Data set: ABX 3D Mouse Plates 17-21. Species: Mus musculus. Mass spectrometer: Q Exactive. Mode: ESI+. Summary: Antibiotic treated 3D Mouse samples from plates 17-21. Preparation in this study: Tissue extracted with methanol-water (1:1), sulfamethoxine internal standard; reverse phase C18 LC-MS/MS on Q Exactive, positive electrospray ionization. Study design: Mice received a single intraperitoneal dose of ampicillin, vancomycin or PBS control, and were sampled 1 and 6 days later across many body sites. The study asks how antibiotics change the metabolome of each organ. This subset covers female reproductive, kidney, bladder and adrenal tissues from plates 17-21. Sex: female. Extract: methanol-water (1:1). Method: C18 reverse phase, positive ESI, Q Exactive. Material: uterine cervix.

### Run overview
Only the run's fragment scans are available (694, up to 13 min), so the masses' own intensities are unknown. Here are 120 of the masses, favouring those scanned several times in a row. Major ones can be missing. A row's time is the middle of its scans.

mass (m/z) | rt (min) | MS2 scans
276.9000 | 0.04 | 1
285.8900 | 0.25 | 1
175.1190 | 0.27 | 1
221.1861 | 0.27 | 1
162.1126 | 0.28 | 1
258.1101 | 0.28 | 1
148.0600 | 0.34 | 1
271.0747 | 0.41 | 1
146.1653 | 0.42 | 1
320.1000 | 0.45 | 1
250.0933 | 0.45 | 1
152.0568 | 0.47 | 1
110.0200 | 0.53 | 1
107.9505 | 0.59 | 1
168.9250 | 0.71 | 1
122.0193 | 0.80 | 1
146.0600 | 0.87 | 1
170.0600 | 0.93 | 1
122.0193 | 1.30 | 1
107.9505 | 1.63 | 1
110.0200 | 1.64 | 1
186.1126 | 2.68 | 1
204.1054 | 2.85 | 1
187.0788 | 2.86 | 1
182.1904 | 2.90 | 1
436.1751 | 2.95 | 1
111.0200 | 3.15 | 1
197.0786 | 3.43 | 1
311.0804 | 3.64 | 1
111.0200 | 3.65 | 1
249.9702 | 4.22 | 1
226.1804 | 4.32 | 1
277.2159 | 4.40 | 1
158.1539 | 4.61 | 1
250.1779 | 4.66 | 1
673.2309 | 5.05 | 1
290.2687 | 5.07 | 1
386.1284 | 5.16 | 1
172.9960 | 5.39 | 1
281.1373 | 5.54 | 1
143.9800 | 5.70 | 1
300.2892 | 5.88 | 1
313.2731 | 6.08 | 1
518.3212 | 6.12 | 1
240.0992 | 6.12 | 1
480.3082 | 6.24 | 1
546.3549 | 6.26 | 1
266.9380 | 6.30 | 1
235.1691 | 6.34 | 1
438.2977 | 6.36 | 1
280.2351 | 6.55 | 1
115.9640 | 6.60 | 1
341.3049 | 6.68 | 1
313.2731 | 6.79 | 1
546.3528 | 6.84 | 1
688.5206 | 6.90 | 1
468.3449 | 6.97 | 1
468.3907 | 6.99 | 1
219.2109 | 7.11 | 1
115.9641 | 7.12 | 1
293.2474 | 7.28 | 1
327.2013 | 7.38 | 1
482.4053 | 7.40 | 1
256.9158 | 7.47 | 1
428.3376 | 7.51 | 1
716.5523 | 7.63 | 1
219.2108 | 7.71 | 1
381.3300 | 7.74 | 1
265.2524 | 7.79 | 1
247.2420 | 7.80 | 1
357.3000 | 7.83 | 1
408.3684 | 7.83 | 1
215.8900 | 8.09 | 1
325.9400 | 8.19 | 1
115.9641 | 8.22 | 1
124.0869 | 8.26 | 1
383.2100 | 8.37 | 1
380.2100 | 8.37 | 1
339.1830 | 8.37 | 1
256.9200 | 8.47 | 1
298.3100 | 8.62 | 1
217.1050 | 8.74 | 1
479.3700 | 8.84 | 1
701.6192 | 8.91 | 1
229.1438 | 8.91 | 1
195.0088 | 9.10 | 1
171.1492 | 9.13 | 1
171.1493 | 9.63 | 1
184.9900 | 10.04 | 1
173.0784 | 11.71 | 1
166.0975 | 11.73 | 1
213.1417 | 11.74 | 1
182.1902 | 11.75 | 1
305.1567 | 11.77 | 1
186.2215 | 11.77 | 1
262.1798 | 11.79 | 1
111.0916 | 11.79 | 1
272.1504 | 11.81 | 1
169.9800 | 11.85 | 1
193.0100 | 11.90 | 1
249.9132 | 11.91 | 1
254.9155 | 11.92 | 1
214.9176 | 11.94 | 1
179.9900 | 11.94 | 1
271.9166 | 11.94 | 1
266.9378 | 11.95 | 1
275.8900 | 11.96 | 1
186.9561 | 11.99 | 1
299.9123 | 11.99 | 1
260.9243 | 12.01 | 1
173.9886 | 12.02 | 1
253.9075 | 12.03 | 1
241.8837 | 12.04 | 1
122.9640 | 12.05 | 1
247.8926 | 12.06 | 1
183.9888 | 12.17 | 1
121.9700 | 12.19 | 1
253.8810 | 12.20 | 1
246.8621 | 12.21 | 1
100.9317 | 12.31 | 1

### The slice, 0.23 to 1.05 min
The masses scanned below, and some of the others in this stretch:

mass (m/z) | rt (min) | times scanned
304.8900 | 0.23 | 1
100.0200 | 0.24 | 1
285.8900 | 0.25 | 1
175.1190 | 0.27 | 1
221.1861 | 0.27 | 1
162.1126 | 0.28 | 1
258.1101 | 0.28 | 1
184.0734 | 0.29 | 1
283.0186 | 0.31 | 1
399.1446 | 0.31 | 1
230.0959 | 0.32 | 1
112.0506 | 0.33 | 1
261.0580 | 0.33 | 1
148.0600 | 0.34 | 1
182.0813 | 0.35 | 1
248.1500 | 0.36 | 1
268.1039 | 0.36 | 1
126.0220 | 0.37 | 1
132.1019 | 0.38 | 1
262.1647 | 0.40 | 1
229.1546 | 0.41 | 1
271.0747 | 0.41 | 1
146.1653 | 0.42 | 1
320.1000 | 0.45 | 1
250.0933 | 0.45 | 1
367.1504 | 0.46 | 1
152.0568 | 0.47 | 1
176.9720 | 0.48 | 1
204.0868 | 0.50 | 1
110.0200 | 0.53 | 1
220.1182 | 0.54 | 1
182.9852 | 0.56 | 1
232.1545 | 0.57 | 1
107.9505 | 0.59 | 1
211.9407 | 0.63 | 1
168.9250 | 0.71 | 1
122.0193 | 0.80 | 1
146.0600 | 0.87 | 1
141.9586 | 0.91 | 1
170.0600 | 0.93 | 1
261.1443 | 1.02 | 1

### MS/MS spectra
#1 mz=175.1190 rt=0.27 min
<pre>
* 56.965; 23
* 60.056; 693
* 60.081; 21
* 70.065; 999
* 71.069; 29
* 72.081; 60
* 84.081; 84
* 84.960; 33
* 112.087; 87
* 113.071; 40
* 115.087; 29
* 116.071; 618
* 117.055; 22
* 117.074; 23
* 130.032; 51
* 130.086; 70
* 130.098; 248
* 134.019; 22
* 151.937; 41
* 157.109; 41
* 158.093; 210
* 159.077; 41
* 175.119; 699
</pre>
Level 2: Arginine | C6H14N4O2 | [M+H]+ | N=C(N)NCCCC(N)C(=O)O. (Organic acids and derivatives / Carboxylic acids and derivatives).
Fragment ions:
70.065 = C4H8N+
72.081 = C4H10N+
112.087 = C5H10N3+
113.071 = C5H9N2O+
115.087 = C5H11N2O+
116.071 = C5H10NO2+ (piece *CCCC(N)C(=O)O)
130.098 = C5H12N3O+
157.109 = C6H13N4O+
158.093 = C6H12N3O2+
175.119 = C6H15N4O2+ precursor

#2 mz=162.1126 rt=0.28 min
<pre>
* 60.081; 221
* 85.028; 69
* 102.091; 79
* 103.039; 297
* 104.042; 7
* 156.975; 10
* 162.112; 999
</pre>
The ion is C7H16NO3+. Estimated probability 1.00.
Fragment ions:
60.081 = C3H10N+
85.028 = C4H5O2+
102.091 = C5H12NO+
103.039 = C4H7O3+
162.112 = C7H16NO3+ precursor

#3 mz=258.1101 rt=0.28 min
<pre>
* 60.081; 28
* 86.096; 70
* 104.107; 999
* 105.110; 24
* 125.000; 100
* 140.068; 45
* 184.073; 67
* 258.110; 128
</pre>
[M]+ of Glycero-3-phosphocholine (C8H21NO6P); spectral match. C[N+](C)(C)CCOP(=O)(O)OCC(O)CO Isomers are not excluded. Class: Lipids and lipid-like molecules > Glycerophospholipids.
Fragment ions:
60.081 = C3H10N+
86.096 = C5H12N+
104.107 = C5H14NO+
125.000 = C2H6O4P+
184.073 = C5H15NO4P+
258.110 = C8H21NO6P+ precursor

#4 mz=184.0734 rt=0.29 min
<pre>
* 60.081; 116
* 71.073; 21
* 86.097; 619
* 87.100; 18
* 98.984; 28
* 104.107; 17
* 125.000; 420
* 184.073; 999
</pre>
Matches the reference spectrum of Phosphocholine. Formula C5H15NO4P, ion [M]+, structure C[N+](C)(C)CCOP(=O)(O)O. Compound class: Organonitrogen compounds.
Fragment ions:
60.081 = C3H10N+ protonated trimethylamine
86.097 = C5H12N+
98.984 = H4O4P+
104.107 = C5H14NO+ choline
125.000 = C2H6O4P+
184.073 = C5H15NO4P+ precursor

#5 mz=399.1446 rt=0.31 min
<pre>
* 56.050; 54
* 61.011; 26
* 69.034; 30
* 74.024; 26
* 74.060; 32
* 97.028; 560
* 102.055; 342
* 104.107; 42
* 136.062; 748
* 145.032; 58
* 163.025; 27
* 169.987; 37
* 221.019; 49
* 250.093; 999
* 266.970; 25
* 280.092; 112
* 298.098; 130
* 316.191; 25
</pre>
Putatively S-adenosyl-L-methionine (C15H22N6O5S, [M+H]+): C[S+](CCC(N)C(=O)[O-])CC1OC(n2cnc3c(N)ncnc32)C(O)C1O Isomers are not excluded. Belongs to 5-deoxyribonucleosides.
Fragment ions:
56.050 = C3H6N+
61.011 = C2H5S+
69.034 = C4H5O+
74.024 = C2H4NO2+
74.060 = C3H8NO+
97.028 = C5H5O2+
102.055 = C4H8NO2+
136.062 = C5H6N5+ protonated adenine
145.032 = C6H9O2S+
250.093 = C10H12N5O3+ (piece *CC1OC(n2cnc3c(N)ncnc32)C(O)C1O)
298.098 = C11H16N5O3S+

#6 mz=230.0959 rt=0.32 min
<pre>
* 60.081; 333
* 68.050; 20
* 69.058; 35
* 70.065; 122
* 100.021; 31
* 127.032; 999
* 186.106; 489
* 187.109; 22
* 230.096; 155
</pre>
Putatively Ergothioneine (C9H15N3O2S, [M+H]+): C[N+](C)(C)C(Cc1c[nH]c(=S)[nH]1)C(=O)[O-].
Fragment ions:
60.081 = C3H10N+ protonated trimethylamine
68.050 = C4H6N+
100.021 = C4H6NS+
127.032 = C5H7N2S+
186.106 = C8H16N3S+
230.096 = C9H16N3O2S+ precursor

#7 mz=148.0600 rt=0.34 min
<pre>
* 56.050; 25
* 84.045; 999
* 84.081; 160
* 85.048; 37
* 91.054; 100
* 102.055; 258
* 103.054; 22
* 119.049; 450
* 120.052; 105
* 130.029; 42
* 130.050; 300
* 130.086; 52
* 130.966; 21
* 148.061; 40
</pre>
Best structure, with high confidence: glutamic acid, NC(CCC(=O)O)C(=O)O (C5H9NO4, [M+H]+). Estimated probability 0.93. Likely class: Carboxylic acids and derivatives.
Chance of each structure for C5H9NO4 [M+H]+:
glutamic acid, NC(CCC(=O)O)C(=O)O, p=0.93
not listed, p=0.07
Fragment ions:
84.045 = C4H6NO+
102.055 = C4H8NO2+
130.050 = C5H8NO3+
148.061 = C5H10NO4+ precursor

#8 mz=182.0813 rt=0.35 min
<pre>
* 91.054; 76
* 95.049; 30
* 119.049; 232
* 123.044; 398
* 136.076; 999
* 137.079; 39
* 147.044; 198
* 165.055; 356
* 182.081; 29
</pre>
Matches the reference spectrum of Tyrosine. Formula C9H11NO3, ion [M+H]+, structure NC(Cc1ccc(O)cc1)C(=O)O.
Fragment ions:
91.054 = C7H7+
95.049 = C6H7O+
119.049 = C8H7O+
123.044 = C7H7O2+
136.076 = C8H10NO+
147.044 = C9H7O2+
165.055 = C9H9O3+
182.081 = C9H12NO3+ precursor

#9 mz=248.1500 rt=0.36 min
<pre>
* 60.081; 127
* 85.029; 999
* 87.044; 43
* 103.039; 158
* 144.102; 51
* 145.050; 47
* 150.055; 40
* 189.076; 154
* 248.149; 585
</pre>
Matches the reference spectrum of CAR 4:0;O: C11H21NO5, ion [M+H]+. Belongs to acylcarnitine.
Fragment ions:
60.081 = C3H10N+
85.029 = C4H5O2+
103.039 = C4H7O3+
144.102 = C7H14NO2+
189.076 = C8H13O5+
248.149 = C11H22NO5+ precursor

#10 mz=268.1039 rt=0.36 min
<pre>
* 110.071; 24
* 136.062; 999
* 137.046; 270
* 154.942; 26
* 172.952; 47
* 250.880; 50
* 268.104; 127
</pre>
Best structure, with high confidence: Adenosine, Nc1ncnc2c1ncn2C1OC(CO)C(O)C1O (C10H13N5O4, [M+H]+). Estimated probability 0.91. Likely class: Purine nucleosides.
Chance of each structure for C10H13N5O4 [M+H]+:
Adenosine, Nc1ncnc2c1ncn2C1OC(CO)C(O)C1O, p=0.91
not listed, p=0.09
Fragment ions:
136.062 = C5H6N5+ protonated adenine
137.046 = C5H5N4O+
268.104 = C10H14N5O4+ precursor

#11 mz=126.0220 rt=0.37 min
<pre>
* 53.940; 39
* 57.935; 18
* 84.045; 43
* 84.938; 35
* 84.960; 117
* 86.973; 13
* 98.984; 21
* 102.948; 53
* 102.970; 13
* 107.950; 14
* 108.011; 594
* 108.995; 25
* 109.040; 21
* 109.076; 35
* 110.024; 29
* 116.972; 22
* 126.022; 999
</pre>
Best structure, with high confidence: Taurine, NCCS(=O)(=O)O (C2H7NO3S, [M+H]+). Estimated probability 0.95. Likely class: Organic sulfonic acids and derivatives.
Chance of each structure for C2H7NO3S [M+H]+:
Taurine, NCCS(=O)(=O)O, p=0.95
not listed, p=0.05
Fragment ions:
108.011 = C2H6NO2S+
108.995 = C2H5O3S+
126.022 = C2H8NO3S+ precursor

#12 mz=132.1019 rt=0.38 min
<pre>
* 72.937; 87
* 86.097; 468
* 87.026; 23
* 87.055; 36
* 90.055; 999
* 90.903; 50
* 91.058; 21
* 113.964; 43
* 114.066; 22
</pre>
Ion C6H14NO2+, likely [M+H]+ of C6H13NO2; structure open. Estimated probability 0.97. Likely class: Carboxylic acids and derivatives.
Chance of each structure for C6H13NO2 [M+H]+:
2-(propan-2-ylamino)propanoic acid, CC(C)NC(C)C(=O)O, p=0.05
Leucine, CC(C)CC(N)C(=O)O, p=0.05
not listed, p=0.90
Fragment ions:
86.097 = C5H12N+
90.055 = C3H8NO2+

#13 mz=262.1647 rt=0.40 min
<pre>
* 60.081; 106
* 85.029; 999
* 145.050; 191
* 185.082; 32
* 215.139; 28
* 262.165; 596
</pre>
Fragments are those of a acylcarnitine. Mass fits CAR 5:0;O, C12H23NO5, as [M+H]+.
Fragment ions:
60.081 = C3H10N+
85.029 = C4H5O2+
145.050 = C6H9O4+
262.165 = C12H24NO5+ precursor

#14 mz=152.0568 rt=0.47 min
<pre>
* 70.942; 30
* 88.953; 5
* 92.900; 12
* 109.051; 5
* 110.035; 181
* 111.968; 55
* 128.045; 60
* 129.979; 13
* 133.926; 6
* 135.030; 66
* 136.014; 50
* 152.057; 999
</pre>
The ion is C5H6N5O+. Estimated probability 1.00. Likely class: Imidazopyrimidines.
Fragment ions:
110.035 = C4H4N3O+
135.030 = C5H3N4O+
152.057 = C5H6N5O+ precursor

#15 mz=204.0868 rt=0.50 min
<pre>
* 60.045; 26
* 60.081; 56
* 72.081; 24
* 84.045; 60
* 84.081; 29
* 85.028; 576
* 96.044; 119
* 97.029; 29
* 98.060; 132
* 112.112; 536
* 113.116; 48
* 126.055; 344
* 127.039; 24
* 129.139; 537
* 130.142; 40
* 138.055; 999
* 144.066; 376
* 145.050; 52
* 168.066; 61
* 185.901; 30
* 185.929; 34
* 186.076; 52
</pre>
The ion is C8H14NO5+. Estimated probability 1.00.
Fragment ions:
60.081 = C3H10N+
84.045 = C4H6NO+
85.028 = C4H5O2+
96.044 = C5H6NO+
98.060 = C5H8NO+
126.055 = C6H8NO2+
138.055 = C7H8NO2+
144.066 = C6H10NO3+
145.050 = C6H9O4+
168.066 = C8H10NO3+
186.076 = C8H12NO4+

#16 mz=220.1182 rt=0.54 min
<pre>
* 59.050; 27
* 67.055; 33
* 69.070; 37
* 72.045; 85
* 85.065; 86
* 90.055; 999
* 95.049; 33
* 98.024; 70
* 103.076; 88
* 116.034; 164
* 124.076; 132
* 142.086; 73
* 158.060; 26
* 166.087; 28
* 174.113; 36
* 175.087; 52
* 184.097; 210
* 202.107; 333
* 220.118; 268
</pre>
pantothenic acid, C9H17NO5, [M+H]+, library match (level 2). SMILES CC(C)(CO)C(O)C(=O)NCCC(=O)O.
Fragment ions:
59.050 = C3H7O+
67.055 = C5H7+
69.070 = C5H9+
72.045 = C3H6NO+
85.065 = C5H9O+
90.055 = C3H8NO2+
95.049 = C6H7O+
98.024 = C4H4NO2+
103.076 = C5H11O2+ (piece *C(O)C(C)(C)CO)
116.034 = C4H6NO3+ (piece *C(=O)NCCC(=O)O)
124.076 = C7H10NO+
142.086 = C7H12NO2+
166.087 = C9H12NO2+
174.113 = C8H16NO3+
184.097 = C9H14NO3+
202.107 = C9H16NO4+
220.118 = C9H18NO5+ precursor

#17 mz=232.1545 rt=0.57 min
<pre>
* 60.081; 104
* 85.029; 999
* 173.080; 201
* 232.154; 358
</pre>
[M+H]+ of CAR 4:0, C11H21NO4 (rule-based lipid annotation).
Fragment ions:
60.081 = C3H10N+
85.029 = C4H5O2+
173.080 = C8H13O4+
232.154 = C11H22NO4+ precursor

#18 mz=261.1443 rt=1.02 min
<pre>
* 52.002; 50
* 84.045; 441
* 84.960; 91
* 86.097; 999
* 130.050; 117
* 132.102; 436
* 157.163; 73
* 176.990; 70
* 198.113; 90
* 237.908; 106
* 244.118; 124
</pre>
Neutral formula C11H20N2O5 ([M+H]+); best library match gamma-Glutamylleucine, SMILES OC(=O)C(CC(C)C)N=C(O)CCC(N)C(=O)O. Stereochemistry is not determined. Belongs to Organic acids and derivatives / Carboxylic acids and derivatives.
Fragment ions:
84.045 = C4H6NO+
86.097 = C5H12N+
130.050 = C5H8NO3+
132.102 = C6H14NO2+
198.113 = C10H16NO3+
244.118 = C11H18NO5+

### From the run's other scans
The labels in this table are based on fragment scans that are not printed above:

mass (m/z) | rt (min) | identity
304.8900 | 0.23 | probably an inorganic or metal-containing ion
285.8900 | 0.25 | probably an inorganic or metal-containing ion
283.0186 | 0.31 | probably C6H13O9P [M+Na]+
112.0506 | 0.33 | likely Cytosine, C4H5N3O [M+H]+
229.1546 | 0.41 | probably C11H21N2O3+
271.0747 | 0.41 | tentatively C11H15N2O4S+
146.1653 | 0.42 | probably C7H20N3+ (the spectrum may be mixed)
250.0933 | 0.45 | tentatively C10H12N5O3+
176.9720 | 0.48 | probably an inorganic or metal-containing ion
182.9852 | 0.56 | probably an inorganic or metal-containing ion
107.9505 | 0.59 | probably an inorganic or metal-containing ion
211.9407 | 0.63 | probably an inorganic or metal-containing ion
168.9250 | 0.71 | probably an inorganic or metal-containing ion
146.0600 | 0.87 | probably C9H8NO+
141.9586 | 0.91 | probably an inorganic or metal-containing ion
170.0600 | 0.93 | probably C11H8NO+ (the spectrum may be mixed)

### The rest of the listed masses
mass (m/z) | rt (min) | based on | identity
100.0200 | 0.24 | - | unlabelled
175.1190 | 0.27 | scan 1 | putatively Arginine, C6H14N4O2 [M+H]+
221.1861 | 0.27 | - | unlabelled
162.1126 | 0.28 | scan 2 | C7H16NO3+
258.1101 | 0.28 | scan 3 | putatively Glycero-3-phosphocholine, C8H21NO6P [M]+
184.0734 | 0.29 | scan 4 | putatively Phosphocholine, C5H15NO4P [M]+
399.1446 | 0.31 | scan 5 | putatively S-adenosyl-L-methionine, C15H22N6O5S [M+H]+
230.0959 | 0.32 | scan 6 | putatively Ergothioneine, C9H15N3O2S [M+H]+
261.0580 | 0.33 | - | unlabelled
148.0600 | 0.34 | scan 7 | glutamic acid, C5H9NO4 [M+H]+
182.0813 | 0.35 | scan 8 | putatively Tyrosine, C9H11NO3 [M+H]+
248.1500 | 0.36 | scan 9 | putatively CAR 4:0;O, C11H21NO5 [M+H]+
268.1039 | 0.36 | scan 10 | Adenosine, C10H13N5O4 [M+H]+
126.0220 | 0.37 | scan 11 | Taurine, C2H7NO3S [M+H]+
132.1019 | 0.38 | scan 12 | probably C6H13NO2 [M+H]+
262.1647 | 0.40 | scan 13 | CAR 5:0;O, C12H23NO5 [M+H]+
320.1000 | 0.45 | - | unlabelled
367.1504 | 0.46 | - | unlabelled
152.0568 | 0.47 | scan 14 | C5H6N5O+
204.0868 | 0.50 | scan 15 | C8H14NO5+
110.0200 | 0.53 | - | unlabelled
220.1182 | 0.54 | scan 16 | putatively pantothenic acid, C9H17NO5 [M+H]+
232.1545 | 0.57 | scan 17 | CAR 4:0, C11H21NO4 [M+H]+
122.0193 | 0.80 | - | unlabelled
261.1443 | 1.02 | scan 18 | putatively gamma-Glutamylleucine or an isomer, C11H20N2O5 [M+H]+